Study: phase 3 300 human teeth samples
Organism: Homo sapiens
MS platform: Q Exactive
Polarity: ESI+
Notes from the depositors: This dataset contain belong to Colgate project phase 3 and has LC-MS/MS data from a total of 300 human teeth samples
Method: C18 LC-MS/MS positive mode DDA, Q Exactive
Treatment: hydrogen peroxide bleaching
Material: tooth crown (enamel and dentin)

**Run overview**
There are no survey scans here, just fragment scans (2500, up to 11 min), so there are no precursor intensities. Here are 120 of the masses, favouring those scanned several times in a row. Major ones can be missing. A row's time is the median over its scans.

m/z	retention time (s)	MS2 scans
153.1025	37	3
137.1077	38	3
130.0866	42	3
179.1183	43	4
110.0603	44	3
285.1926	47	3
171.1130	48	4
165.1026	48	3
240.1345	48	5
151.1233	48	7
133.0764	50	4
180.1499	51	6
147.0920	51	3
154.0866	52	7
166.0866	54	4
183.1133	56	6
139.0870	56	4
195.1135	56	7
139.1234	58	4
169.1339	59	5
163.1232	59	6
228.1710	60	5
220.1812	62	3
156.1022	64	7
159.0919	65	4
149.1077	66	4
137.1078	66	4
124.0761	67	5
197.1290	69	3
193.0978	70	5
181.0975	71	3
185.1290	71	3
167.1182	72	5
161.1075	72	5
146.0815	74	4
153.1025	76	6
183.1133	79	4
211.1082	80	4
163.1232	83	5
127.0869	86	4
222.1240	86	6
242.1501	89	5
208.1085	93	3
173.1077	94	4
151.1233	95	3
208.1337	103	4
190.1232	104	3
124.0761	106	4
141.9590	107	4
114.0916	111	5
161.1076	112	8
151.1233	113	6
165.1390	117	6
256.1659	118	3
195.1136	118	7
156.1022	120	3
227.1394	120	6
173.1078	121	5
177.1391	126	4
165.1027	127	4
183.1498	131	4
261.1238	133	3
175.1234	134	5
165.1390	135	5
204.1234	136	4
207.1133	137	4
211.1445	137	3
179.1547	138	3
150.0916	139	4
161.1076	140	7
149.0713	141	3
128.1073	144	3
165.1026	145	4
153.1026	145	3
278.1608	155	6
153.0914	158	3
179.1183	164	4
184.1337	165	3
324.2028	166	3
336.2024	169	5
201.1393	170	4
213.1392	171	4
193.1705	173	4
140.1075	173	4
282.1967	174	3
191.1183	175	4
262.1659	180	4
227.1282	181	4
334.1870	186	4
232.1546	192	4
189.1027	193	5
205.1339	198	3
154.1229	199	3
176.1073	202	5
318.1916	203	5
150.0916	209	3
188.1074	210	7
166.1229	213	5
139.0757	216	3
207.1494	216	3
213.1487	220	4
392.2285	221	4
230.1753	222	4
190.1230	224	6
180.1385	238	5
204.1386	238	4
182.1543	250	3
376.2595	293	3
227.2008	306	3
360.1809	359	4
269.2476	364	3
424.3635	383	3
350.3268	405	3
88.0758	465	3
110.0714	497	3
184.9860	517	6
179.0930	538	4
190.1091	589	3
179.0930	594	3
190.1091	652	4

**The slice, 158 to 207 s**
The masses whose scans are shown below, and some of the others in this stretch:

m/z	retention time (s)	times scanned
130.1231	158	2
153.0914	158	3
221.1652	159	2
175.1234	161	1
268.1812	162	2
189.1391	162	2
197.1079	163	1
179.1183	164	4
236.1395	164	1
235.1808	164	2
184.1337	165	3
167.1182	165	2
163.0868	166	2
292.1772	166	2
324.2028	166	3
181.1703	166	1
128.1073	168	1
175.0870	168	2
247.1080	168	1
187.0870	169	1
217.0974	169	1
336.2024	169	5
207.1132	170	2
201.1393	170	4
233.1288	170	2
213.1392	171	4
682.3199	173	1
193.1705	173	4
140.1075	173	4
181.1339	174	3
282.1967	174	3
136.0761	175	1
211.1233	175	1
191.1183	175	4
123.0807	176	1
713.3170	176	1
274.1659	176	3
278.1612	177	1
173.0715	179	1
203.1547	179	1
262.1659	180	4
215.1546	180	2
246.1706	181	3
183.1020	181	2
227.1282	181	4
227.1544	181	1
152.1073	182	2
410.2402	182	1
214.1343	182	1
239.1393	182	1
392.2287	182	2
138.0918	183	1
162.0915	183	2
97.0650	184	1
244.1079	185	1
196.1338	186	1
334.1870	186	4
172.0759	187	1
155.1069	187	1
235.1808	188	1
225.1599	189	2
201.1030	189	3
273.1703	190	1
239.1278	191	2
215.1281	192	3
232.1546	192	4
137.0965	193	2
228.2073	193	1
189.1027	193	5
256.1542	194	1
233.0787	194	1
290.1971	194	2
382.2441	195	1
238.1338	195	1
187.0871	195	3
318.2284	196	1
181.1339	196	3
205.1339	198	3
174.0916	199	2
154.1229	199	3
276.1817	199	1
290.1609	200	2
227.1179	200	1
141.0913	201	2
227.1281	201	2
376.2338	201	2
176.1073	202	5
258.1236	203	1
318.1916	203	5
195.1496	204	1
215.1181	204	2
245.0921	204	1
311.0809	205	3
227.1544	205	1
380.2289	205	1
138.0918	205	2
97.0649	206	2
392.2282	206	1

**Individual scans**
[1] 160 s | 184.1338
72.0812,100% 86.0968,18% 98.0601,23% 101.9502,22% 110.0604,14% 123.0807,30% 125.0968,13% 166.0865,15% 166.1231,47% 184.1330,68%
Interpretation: Ion formula C10H18NO2+; adduct and structure open.
Assigned peaks: m/z 184.1330 precursor; m/z 166.1231 C10H16NO+ (loss of H2O); m/z 125.0968 C8H13O+ (loss of C2H5NO); m/z 123.0807 C8H11O+ (loss of C2H7NO); m/z 110.0604 C6H8NO+ (loss of C4H10O); m/z 98.0601 C5H8NO+ (loss of C5H10O); m/z 86.0968 C5H12N+ (loss of C5H6O2); m/z 72.0812 C4H10N+

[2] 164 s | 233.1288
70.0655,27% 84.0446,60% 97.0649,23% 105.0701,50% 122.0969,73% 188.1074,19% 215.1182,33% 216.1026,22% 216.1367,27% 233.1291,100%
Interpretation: Ion C13H17N2O2+, likely [M+H]+ of C13H16N2O2; structure open.
Assigned peaks: m/z 233.1291 precursor; m/z 216.1026 C13H14NO2+ (loss of NH3); m/z 215.1182 C13H15N2O+ (loss of H2O); m/z 188.1074 C12H14NO+ (loss of CH3NO); m/z 122.0969 C8H12N+; m/z 105.0701 C8H9+; m/z 97.0649 C6H9O+; m/z 84.0446 C4H6NO+; m/z 70.0655 C4H8N+
Candidates for C13H16N2O2 [M+H]+, with the chance of each: 5-oxo-N-(2-phenylethyl)pyrrolidine-2-carboxamide, O=C1CCC(C(=O)NCCc2ccccc2)N1 (0.14); other (0.86)

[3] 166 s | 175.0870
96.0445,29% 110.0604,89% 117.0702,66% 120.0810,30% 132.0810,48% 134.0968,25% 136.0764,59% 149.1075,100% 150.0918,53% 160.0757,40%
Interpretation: Tentative composition C10H11N2O+.
Assigned peaks: m/z 136.0764 C8H10NO+ (loss of C2HN); m/z 132.0810 C9H10N+ (loss of HNCO); m/z 120.0810 C8H10N+ (loss of C2HNO); m/z 117.0702 C9H9+ (loss of CH2N2O); m/z 110.0604 C6H8NO+ (loss of C4H3N); m/z 96.0445 C5H6NO+ (loss of C5H5N)

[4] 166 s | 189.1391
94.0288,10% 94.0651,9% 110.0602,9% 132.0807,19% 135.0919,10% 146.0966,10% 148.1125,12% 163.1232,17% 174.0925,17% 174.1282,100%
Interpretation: Tentative composition C12H17N2+.

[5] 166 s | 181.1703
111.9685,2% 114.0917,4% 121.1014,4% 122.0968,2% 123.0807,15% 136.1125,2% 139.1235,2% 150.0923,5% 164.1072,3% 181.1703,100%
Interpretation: Neutral losses: C3H6 to 139.1235, C2H7N to 136.1125, C3H9N to 122.0968. By mass alone: 139.1235 C8H15N2+, 136.1125 C9H14N+, 122.0968 C8H12N+, 121.1014 C9H13+.

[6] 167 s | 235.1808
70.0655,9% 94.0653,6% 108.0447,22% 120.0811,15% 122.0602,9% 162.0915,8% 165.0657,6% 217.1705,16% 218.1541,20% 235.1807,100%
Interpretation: Ion C14H23N2O+, likely [M+H]+ of C14H22N2O; structure open.
Assigned peaks: m/z 235.1807 precursor; m/z 218.1541 C14H20NO+ (loss of NH3); m/z 217.1705 C14H21N2+ (loss of H2O); m/z 162.0915 C10H12NO+ (loss of C4H11N); m/z 122.0602 C7H8NO+; m/z 120.0811 C8H10N+; m/z 108.0447 C6H6NO+; m/z 94.0653 C6H8N+; m/z 70.0655 C4H8N+

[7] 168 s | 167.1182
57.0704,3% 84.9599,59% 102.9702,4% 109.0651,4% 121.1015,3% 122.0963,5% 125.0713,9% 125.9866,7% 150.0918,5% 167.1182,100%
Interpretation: Ion formula C9H15N2O+; adduct and structure open.

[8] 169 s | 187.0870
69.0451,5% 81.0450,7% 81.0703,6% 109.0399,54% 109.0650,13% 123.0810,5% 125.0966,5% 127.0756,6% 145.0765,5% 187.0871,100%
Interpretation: Ion C11H11N2O+, likely [M+H]+ of C11H10N2O; structure open.
Assigned peaks: m/z 187.0871 precursor; m/z 145.0765 C9H9N2+ (loss of C2H2O); m/z 109.0650 C7H9O+ (loss of C4H2N2); m/z 109.0399 C5H5N2O+ (loss of C6H6); m/z 81.0450 C4H5N2+; m/z 69.0451 C3H5N2+

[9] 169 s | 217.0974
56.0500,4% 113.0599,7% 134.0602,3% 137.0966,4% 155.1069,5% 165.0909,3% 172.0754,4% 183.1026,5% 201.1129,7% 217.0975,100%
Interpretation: Ion C12H13N2O2+, likely [M+H]+ of C12H12N2O2; structure open.
Assigned peaks: m/z 217.0975 precursor; m/z 172.0754 C11H10NO+ (loss of CH3NO); m/z 134.0602 C8H8NO+ (loss of C4H5NO); m/z 113.0599 C6H9O2+; m/z 56.0500 C3H6N+

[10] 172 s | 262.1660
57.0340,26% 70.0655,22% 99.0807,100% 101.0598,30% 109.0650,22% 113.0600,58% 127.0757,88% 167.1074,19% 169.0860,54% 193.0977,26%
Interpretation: By mass alone: 127.0757 C7H11O2+, 113.0600 C6H9O2+, 101.0598 C5H9O2+, 99.0807 C6H11O+, 70.0655 C4H8N+, 57.0340 C3H5O+. Tentative formulas, best first: C12H24NO5+ 0.29.

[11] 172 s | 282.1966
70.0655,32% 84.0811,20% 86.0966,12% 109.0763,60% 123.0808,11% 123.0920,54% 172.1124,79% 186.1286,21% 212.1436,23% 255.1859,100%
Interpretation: Tentative composition C18H24N3+.
Assigned peaks: m/z 255.1859 C17H23N2+ (loss of HCN); m/z 212.1436 C15H18N+ (loss of C3H6N2); m/z 186.1286 C13H16N+ (loss of C5H8N2); m/z 172.1124 C12H14N+; m/z 123.0920 C7H11N2+; m/z 109.0763 C6H9N2+; m/z 86.0966 C5H12N+; m/z 84.0811 C5H10N+; m/z 70.0655 C4H8N+

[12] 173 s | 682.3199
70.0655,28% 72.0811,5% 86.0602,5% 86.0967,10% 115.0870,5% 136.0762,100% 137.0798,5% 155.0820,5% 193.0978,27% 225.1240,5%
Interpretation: Tentative composition C33H44N7O9+.
Assigned peaks: m/z 225.1240 C11H17N2O3+; m/z 193.0978 C10H13N2O2+; m/z 155.0820 C7H11N2O2+; m/z 136.0762 C8H10NO+; m/z 115.0870 C5H11N2O+; m/z 86.0967 C5H12N+; m/z 86.0602 C4H8NO+; m/z 72.0811 C4H10N+; m/z 70.0655 C4H8N+

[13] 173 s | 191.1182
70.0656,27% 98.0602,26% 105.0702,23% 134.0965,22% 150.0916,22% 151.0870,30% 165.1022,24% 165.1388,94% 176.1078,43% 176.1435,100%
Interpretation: Tentative composition C11H15N2O+.
Assigned peaks: m/z 165.1022 C9H13N2O+ (loss of C2H2); m/z 151.0870 C8H11N2O+ (loss of C3H4); m/z 150.0916 C9H12NO+ (loss of C2H3N); m/z 134.0965 C9H12N+ (loss of C2H3NO); m/z 105.0702 C8H9+ (loss of C3H6N2O); m/z 98.0602 C5H8NO+ (loss of C6H7N); m/z 70.0656 C4H8N+

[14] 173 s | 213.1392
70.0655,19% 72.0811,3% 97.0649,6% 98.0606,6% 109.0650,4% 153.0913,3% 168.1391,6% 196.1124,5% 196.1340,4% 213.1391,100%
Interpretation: Tentative composition C14H17N2+. This scan alone may not settle the call.

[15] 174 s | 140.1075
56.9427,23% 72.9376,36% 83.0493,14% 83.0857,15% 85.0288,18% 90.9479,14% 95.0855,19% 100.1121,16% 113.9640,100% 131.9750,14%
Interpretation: Tentative composition C8H14NO+. Much of the strong signal is not assigned to this ion.

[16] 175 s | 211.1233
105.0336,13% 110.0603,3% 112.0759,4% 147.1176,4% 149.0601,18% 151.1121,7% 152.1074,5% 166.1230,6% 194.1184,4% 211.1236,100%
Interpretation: Tentative composition C14H15N2+. The call may need more than this one scan.

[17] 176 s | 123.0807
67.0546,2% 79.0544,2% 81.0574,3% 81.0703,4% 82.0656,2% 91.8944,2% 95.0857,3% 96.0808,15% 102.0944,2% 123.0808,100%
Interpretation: Ion C8H11O+, likely [M+H]+ of C8H10O; structure open.

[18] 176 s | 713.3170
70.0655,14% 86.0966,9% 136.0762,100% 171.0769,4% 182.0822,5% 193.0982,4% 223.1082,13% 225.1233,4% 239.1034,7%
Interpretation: Ion formula C34H45N6O11+; adduct and structure open. Likely class: Polypeptides.
Assigned peaks: m/z 239.1034 C11H15N2O4+; m/z 225.1233 C11H17N2O3+; m/z 223.1082 C11H15N2O3+; m/z 193.0982 C10H13N2O2+; m/z 182.0822 C9H12NO3+; m/z 171.0769 C7H11N2O3+; m/z 136.0762 C8H10NO+; m/z 86.0966 C5H12N+; m/z 70.0655 C4H8N+

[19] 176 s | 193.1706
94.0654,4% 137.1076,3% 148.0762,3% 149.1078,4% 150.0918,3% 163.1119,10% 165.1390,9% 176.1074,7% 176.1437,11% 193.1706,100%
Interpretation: Tentative composition C12H21N2+.
Assigned peaks: m/z 193.1706 precursor; m/z 176.1437 C12H18N+ (loss of NH3); m/z 165.1390 C10H17N2+ (loss of C2H4); m/z 149.1078 C9H13N2+ (loss of C3H8); m/z 137.1076 C8H13N2+ (loss of C4H8); m/z 94.0654 C6H8N+ (loss of C6H13N)

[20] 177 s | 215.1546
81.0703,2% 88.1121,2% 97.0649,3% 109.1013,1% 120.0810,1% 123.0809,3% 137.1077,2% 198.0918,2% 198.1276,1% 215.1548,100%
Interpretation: Tentative composition C14H19N2+.

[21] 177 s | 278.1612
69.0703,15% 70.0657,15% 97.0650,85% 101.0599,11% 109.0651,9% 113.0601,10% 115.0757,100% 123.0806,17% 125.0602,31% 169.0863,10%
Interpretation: Ion C12H24NO6+, likely [M+NH4]+ of C12H20O6; structure open.
Assigned peaks: m/z 169.0863 C9H13O3+; m/z 125.0602 C7H9O2+; m/z 123.0806 C8H11O+; m/z 115.0757 C6H11O2+; m/z 113.0601 C6H9O2+; m/z 109.0651 C7H9O+; m/z 101.0599 C5H9O2+; m/z 97.0650 C6H9O+; m/z 69.0703 C5H9+

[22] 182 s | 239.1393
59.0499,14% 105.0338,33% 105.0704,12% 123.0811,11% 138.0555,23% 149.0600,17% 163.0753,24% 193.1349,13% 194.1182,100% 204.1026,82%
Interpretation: Ion formula C12H19N2O3+; adduct and structure open.
Assigned peaks: m/z 204.1026 C12H14NO2+ (loss of H2O + NH3); m/z 194.1182 C11H16NO2+ (loss of CH3NO); m/z 193.1349 C11H17N2O+ (loss of CH2O2); m/z 163.0753 C10H11O2+ (loss of C2H8N2O); m/z 149.0600 C9H9O2+ (loss of C3H10N2O); m/z 138.0555 C7H8NO2+; m/z 123.0811 C8H11O+; m/z 105.0704 C8H9+; m/z 105.0338 C7H5O+; m/z 59.0499 C3H7O+

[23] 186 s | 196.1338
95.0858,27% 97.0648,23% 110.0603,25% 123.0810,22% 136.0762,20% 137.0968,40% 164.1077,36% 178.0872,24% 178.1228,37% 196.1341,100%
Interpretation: Ion formula C11H18NO2+; adduct and structure open.
Assigned peaks: m/z 196.1341 precursor; m/z 178.1228 C11H16NO+ (loss of H2O); m/z 164.1077 C10H14NO+ (loss of CH4O); m/z 137.0968 C9H13O+ (loss of C2H5NO); m/z 136.0762 C8H10NO+ (loss of C3H8O); m/z 123.0810 C8H11O+ (loss of C3H7NO); m/z 110.0603 C6H8NO+ (loss of C5H10O); m/z 97.0648 C6H9O+ (loss of C5H9NO); m/z 95.0858 C7H11+

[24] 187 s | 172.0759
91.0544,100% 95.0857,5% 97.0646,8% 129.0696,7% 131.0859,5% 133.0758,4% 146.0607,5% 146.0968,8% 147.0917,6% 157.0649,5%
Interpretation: Ion formula C11H10NO+; adduct and structure open.
Assigned peaks: m/z 146.0607 C9H8NO+ (loss of C2H2); m/z 129.0696 C10H9+ (loss of HNCO); m/z 91.0544 C7H7+ (loss of C4H3NO)

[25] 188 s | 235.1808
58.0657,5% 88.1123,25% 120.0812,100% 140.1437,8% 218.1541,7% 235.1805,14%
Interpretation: Ion formula C14H23N2O+; adduct and structure open. Likely class: Carboxylic acids and derivatives.
Assigned peaks: m/z 235.1805 precursor; m/z 218.1541 C14H20NO+ (loss of NH3); m/z 140.1437 C9H18N+ (loss of C5H5NO); m/z 120.0812 C8H10N+; m/z 88.1123 C5H14N+; m/z 58.0657 C3H8N+

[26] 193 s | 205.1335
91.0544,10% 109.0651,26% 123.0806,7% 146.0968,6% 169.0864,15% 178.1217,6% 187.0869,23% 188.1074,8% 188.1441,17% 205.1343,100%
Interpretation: Ion formula C12H17N2O+; adduct and structure open.
Assigned peaks: m/z 205.1343 precursor; m/z 188.1074 C12H14NO+ (loss of NH3); m/z 146.0968 C10H12N+ (loss of C2H5NO); m/z 123.0806 C8H11O+ (loss of C4H6N2); m/z 109.0651 C7H9O+ (loss of C5H8N2); m/z 91.0544 C7H7+

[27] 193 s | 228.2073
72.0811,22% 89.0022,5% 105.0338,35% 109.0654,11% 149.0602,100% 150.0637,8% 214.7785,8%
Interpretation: Tentative composition C12H26N3O+. This scan alone may not settle the call.

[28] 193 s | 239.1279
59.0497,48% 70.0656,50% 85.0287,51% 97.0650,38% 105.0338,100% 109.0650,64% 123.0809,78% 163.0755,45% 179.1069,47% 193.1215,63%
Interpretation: Neutral losses: CH2O2 to 193.1215, C2H4O2 to 179.1069. By mass alone: 123.0809 C8H11O+, 109.0650 C7H9O+, 97.0650 C6H9O+, 85.0287 C4H5O2+, 70.0656 C4H8N+, 59.0497 C3H7O+.

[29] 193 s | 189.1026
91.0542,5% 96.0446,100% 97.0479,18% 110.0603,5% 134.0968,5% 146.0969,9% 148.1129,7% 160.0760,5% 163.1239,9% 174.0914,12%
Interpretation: Ion formula C11H13N2O+; adduct and structure open. This scan alone may not settle the call.
Assigned peaks: m/z 160.0760 C10H10NO+ (loss of CH3N); m/z 146.0969 C10H12N+ (loss of HNCO); m/z 134.0968 C9H12N+ (loss of C2HNO); m/z 110.0603 C6H8NO+ (loss of C5H5N); m/z 96.0446 C5H6NO+ (loss of C6H7N); m/z 91.0542 C7H7+ (loss of C4H6N2O)

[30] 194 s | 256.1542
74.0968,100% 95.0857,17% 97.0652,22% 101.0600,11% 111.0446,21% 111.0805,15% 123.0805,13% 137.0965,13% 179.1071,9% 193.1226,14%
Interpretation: Tentative composition C13H22NO4+. This ion alone may not settle the call.
Assigned peaks: m/z 193.1226 C12H17O2+ (loss of CH5NO2); m/z 179.1071 C11H15O2+ (loss of C2H7NO2); m/z 137.0965 C9H13O+; m/z 123.0805 C8H11O+; m/z 111.0805 C7H11O+; m/z 111.0446 C6H7O2+; m/z 101.0600 C5H9O2+; m/z 97.0652 C6H9O+; m/z 95.0857 C7H11+

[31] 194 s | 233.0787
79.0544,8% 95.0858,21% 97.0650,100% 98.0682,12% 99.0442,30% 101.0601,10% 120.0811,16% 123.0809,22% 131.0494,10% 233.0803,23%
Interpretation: By mass alone: 123.0809 C8H11O+, 101.0601 C5H9O2+, 99.0442 C5H7O2+, 97.0650 C6H9O+, 95.0858 C7H11+, 79.0544 C6H7+. Tentative formulas, best first: C11H14NaO4+ 0.09.

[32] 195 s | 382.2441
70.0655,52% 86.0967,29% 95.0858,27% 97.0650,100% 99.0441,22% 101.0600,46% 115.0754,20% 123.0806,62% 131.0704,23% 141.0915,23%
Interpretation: Tentative composition C17H36NO8+.
Assigned peaks: m/z 141.0915 C8H13O2+; m/z 131.0704 C6H11O3+; m/z 123.0806 C8H11O+; m/z 115.0754 C6H11O2+; m/z 101.0600 C5H9O2+; m/z 99.0441 C5H7O2+; m/z 97.0650 C6H9O+; m/z 95.0858 C7H11+

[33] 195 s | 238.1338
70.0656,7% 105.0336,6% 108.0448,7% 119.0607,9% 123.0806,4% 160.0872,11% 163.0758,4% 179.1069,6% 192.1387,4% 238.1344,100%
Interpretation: Neutral losses: C6H6 to 160.0872. By mass alone: 160.0872 C9H10N3+, 119.0607 C7H7N2+, 70.0656 C4H8N+.

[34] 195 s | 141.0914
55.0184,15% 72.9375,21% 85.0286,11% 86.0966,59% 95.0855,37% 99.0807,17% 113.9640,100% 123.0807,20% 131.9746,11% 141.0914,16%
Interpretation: Neutral losses: H2O to 123.0807, C2H2O to 99.0807, CH2O2 to 95.0855, C4H8 to 85.0286. By mass alone: 123.0807 C8H11O+, 99.0807 C6H11O+, 95.0855 C7H11+, 85.0286 C4H5O2+, 55.0184 C3H3O+.

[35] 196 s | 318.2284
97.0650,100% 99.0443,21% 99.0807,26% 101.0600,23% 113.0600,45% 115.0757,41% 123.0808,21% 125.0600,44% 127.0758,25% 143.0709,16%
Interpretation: Ion C16H32NO5+, likely [M+NH4]+ of C16H28O5; structure open.
Assigned peaks: m/z 143.0709 C7H11O3+; m/z 127.0758 C7H11O2+; m/z 125.0600 C7H9O2+; m/z 123.0808 C8H11O+; m/z 115.0757 C6H11O2+; m/z 113.0600 C6H9O2+; m/z 101.0600 C5H9O2+; m/z 99.0807 C6H11O+; m/z 99.0443 C5H7O2+; m/z 97.0650 C6H9O+

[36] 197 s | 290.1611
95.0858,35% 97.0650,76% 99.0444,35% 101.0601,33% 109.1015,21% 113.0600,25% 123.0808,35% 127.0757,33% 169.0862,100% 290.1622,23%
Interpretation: Ion C13H24NO6+, likely [M+NH4]+ of C13H20O6; structure open.
Assigned peaks: m/z 290.1622 precursor; m/z 169.0862 C9H13O3+; m/z 127.0757 C7H11O2+; m/z 123.0808 C8H11O+; m/z 113.0600 C6H9O2+; m/z 109.1015 C8H13+; m/z 101.0601 C5H9O2+; m/z 99.0444 C5H7O2+; m/z 97.0650 C6H9O+; m/z 95.0858 C7H11+

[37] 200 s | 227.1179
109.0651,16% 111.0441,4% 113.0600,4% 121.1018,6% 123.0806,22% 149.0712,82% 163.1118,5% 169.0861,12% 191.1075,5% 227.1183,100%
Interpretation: Ion formula C14H15N2O+; adduct and structure open.
Assigned peaks: m/z 227.1183 precursor; m/z 149.0712 C8H9N2O+ (loss of C6H6); m/z 123.0806 C8H11O+; m/z 109.0651 C7H9O+

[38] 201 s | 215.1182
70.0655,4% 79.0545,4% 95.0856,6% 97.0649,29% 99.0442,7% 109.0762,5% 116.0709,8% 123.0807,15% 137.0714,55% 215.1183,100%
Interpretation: Tentatively Butrepyrazinone, Cc1nc(Cc2ccccc2)c(=O)[nH]c1C or a related isomer (C13H14N2O, [M+H]+).
Assigned peaks: m/z 215.1183 precursor; m/z 137.0714 C7H9N2O+ (loss of C6H6); m/z 123.0807 C8H11O+ (loss of C5H4N2); m/z 109.0762 C6H9N2+; m/z 97.0649 C6H9O+; m/z 95.0856 C7H11+; m/z 79.0545 C6H7+; m/z 70.0655 C4H8N+
Candidates for C13H14N2O [M+H]+, with the chance of each: Butrepyrazinone, Cc1nc(Cc2ccccc2)c(=O)[nH]c1C (0.39); 5-benzyl-4,6-dimethyl-1H-pyrimidin-2-one, Cc1nc(=O)[nH]c(C)c1Cc1ccccc1 (0.04); other (0.57)

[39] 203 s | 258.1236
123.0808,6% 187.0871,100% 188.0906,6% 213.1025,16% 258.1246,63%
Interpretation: Ion C14H16N3O2+, likely [M+H]+ of C14H15N3O2; structure open.
Assigned peaks: m/z 258.1246 precursor; m/z 213.1025 C13H13N2O+ (loss of CH3NO); m/z 187.0871 C11H11N2O+ (loss of C3H5NO); m/z 123.0808 C8H11O+

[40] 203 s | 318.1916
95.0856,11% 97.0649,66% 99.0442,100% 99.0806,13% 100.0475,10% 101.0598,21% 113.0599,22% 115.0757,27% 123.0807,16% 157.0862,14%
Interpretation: Ion C15H28NO6+, likely [M+NH4]+ of C15H24O6; structure open.
Assigned peaks: m/z 157.0862 C8H13O3+; m/z 123.0807 C8H11O+; m/z 115.0757 C6H11O2+; m/z 113.0599 C6H9O2+; m/z 101.0598 C5H9O2+; m/z 99.0806 C6H11O+; m/z 99.0442 C5H7O2+; m/z 97.0649 C6H9O+; m/z 95.0856 C7H11+
Candidates for C15H24O6 [M+NH4]+, with the chance of each: CC=COC1C(C2COC(C)(C)O2)OC2OC(C)(C)OC21 (0.11); other (0.89)

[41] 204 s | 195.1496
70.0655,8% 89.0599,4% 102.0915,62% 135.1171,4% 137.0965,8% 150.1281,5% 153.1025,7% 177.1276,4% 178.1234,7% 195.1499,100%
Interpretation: Ion formula C11H19N2O+; adduct and structure open.
Assigned peaks: m/z 195.1499 precursor; m/z 178.1234 C11H16NO+ (loss of NH3); m/z 153.1025 C8H13N2O+ (loss of C3H6); m/z 150.1281 C10H16N+ (loss of CH3NO); m/z 137.0965 C9H13O+ (loss of C2H6N2); m/z 135.1171 C10H15+ (loss of CH4N2O); m/z 102.0915 C5H12NO+ (loss of C6H7N); m/z 70.0655 C4H8N+

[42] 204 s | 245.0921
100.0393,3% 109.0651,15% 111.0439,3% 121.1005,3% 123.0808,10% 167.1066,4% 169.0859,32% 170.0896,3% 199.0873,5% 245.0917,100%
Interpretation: Ion formula C13H13N2O3+; adduct and structure open.

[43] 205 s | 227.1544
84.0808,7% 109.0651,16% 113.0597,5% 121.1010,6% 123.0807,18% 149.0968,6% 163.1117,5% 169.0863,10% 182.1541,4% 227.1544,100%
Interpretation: Tentative composition C15H19N2+. This scan alone may not settle the call.

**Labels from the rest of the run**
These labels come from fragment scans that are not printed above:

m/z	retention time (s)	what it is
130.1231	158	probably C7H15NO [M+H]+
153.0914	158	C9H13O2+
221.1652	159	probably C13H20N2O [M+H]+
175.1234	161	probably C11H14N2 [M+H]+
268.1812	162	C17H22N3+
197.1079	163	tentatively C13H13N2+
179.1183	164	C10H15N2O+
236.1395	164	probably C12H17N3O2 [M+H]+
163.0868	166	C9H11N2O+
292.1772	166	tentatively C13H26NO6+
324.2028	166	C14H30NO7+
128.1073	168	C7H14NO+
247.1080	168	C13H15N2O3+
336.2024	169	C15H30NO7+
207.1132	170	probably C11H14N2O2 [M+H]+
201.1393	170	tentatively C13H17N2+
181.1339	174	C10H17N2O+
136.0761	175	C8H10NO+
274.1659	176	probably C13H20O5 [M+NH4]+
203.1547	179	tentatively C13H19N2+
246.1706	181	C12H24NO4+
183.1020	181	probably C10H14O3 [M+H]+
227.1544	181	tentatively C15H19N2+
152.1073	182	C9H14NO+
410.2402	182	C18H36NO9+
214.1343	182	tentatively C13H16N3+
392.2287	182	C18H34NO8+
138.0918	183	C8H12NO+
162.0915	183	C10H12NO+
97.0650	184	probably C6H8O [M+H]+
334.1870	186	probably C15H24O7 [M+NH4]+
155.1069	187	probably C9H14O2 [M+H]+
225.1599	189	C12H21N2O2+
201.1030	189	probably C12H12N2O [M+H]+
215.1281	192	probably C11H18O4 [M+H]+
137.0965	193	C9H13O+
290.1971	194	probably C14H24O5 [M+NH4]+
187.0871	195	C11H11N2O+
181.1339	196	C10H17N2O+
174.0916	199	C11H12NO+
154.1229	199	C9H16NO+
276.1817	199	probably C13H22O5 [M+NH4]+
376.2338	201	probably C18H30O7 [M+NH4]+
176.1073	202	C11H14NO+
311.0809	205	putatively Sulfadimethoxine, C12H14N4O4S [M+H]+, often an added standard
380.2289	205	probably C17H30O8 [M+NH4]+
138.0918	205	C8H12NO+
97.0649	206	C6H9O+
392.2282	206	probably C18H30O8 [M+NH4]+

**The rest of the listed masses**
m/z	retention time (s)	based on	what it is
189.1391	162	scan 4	tentatively C12H17N2+
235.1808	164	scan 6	probably C14H22N2O [M+H]+
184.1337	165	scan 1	C10H18NO2+
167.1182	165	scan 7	probably C9H15N2O+
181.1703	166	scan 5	unknown
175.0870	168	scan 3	tentatively C10H11N2O+
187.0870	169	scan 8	probably C11H10N2O [M+H]+
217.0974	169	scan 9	probably C12H12N2O2 [M+H]+
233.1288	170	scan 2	probably C13H16N2O2 [M+H]+
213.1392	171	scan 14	tentatively C14H17N2+
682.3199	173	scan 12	tentatively C33H44N7O9+
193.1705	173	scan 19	tentatively C12H21N2+
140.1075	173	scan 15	tentatively C8H14NO+ (the spectrum may be mixed)
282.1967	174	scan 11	tentatively C18H24N3+
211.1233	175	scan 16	tentatively C14H15N2+
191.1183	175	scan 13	tentatively C11H15N2O+
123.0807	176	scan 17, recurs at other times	probably C8H10O [M+H]+ (perhaps background, or a peak's tail)
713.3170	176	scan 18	C34H45N6O11+
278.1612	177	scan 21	probably C12H20O6 [M+NH4]+
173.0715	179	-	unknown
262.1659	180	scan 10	unknown
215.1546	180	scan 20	tentatively C14H19N2+
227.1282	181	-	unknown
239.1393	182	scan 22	C12H19N2O3+
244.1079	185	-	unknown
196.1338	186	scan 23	C11H18NO2+
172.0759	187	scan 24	C11H10NO+
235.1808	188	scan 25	C14H23N2O+
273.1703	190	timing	probably [M+H]+ of the molecule that gives 290.1971 (C14H24O5)
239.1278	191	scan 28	unknown
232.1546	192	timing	probably [M+NH4]+ of the molecule that gives 215.1281 (C11H18O4)
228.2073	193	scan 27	tentatively C12H26N3O+
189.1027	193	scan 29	probably C11H13N2O+
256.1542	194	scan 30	tentatively C13H22NO4+
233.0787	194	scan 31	unknown
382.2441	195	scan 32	tentatively C17H36NO8+
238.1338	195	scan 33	unknown
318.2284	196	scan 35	probably C16H28O5 [M+NH4]+
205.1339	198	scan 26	C12H17N2O+
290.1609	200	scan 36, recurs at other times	probably C13H20O6 [M+NH4]+ (perhaps background, or a peak's tail)
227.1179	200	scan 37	C14H15N2O+
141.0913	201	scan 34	unknown
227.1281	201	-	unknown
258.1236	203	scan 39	probably C14H15N3O2 [M+H]+
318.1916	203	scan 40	probably C15H24O6 [M+NH4]+
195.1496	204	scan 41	C11H19N2O+
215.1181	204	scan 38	tentatively Butrepyrazinone or an isomer, C13H14N2O [M+H]+
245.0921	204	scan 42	probably C13H13N2O3+
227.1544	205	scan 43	tentatively C15H19N2+

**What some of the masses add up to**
- At 192 s, 2 masses probably come from one molecule, C11H18O4: 215.1281 [M+H]+ and 232.1546 [M+NH4]+.
- At 194 s, 2 masses probably come from one molecule, C14H24O5: 290.1971 [M+NH4]+ and 273.1703 [M+H]+.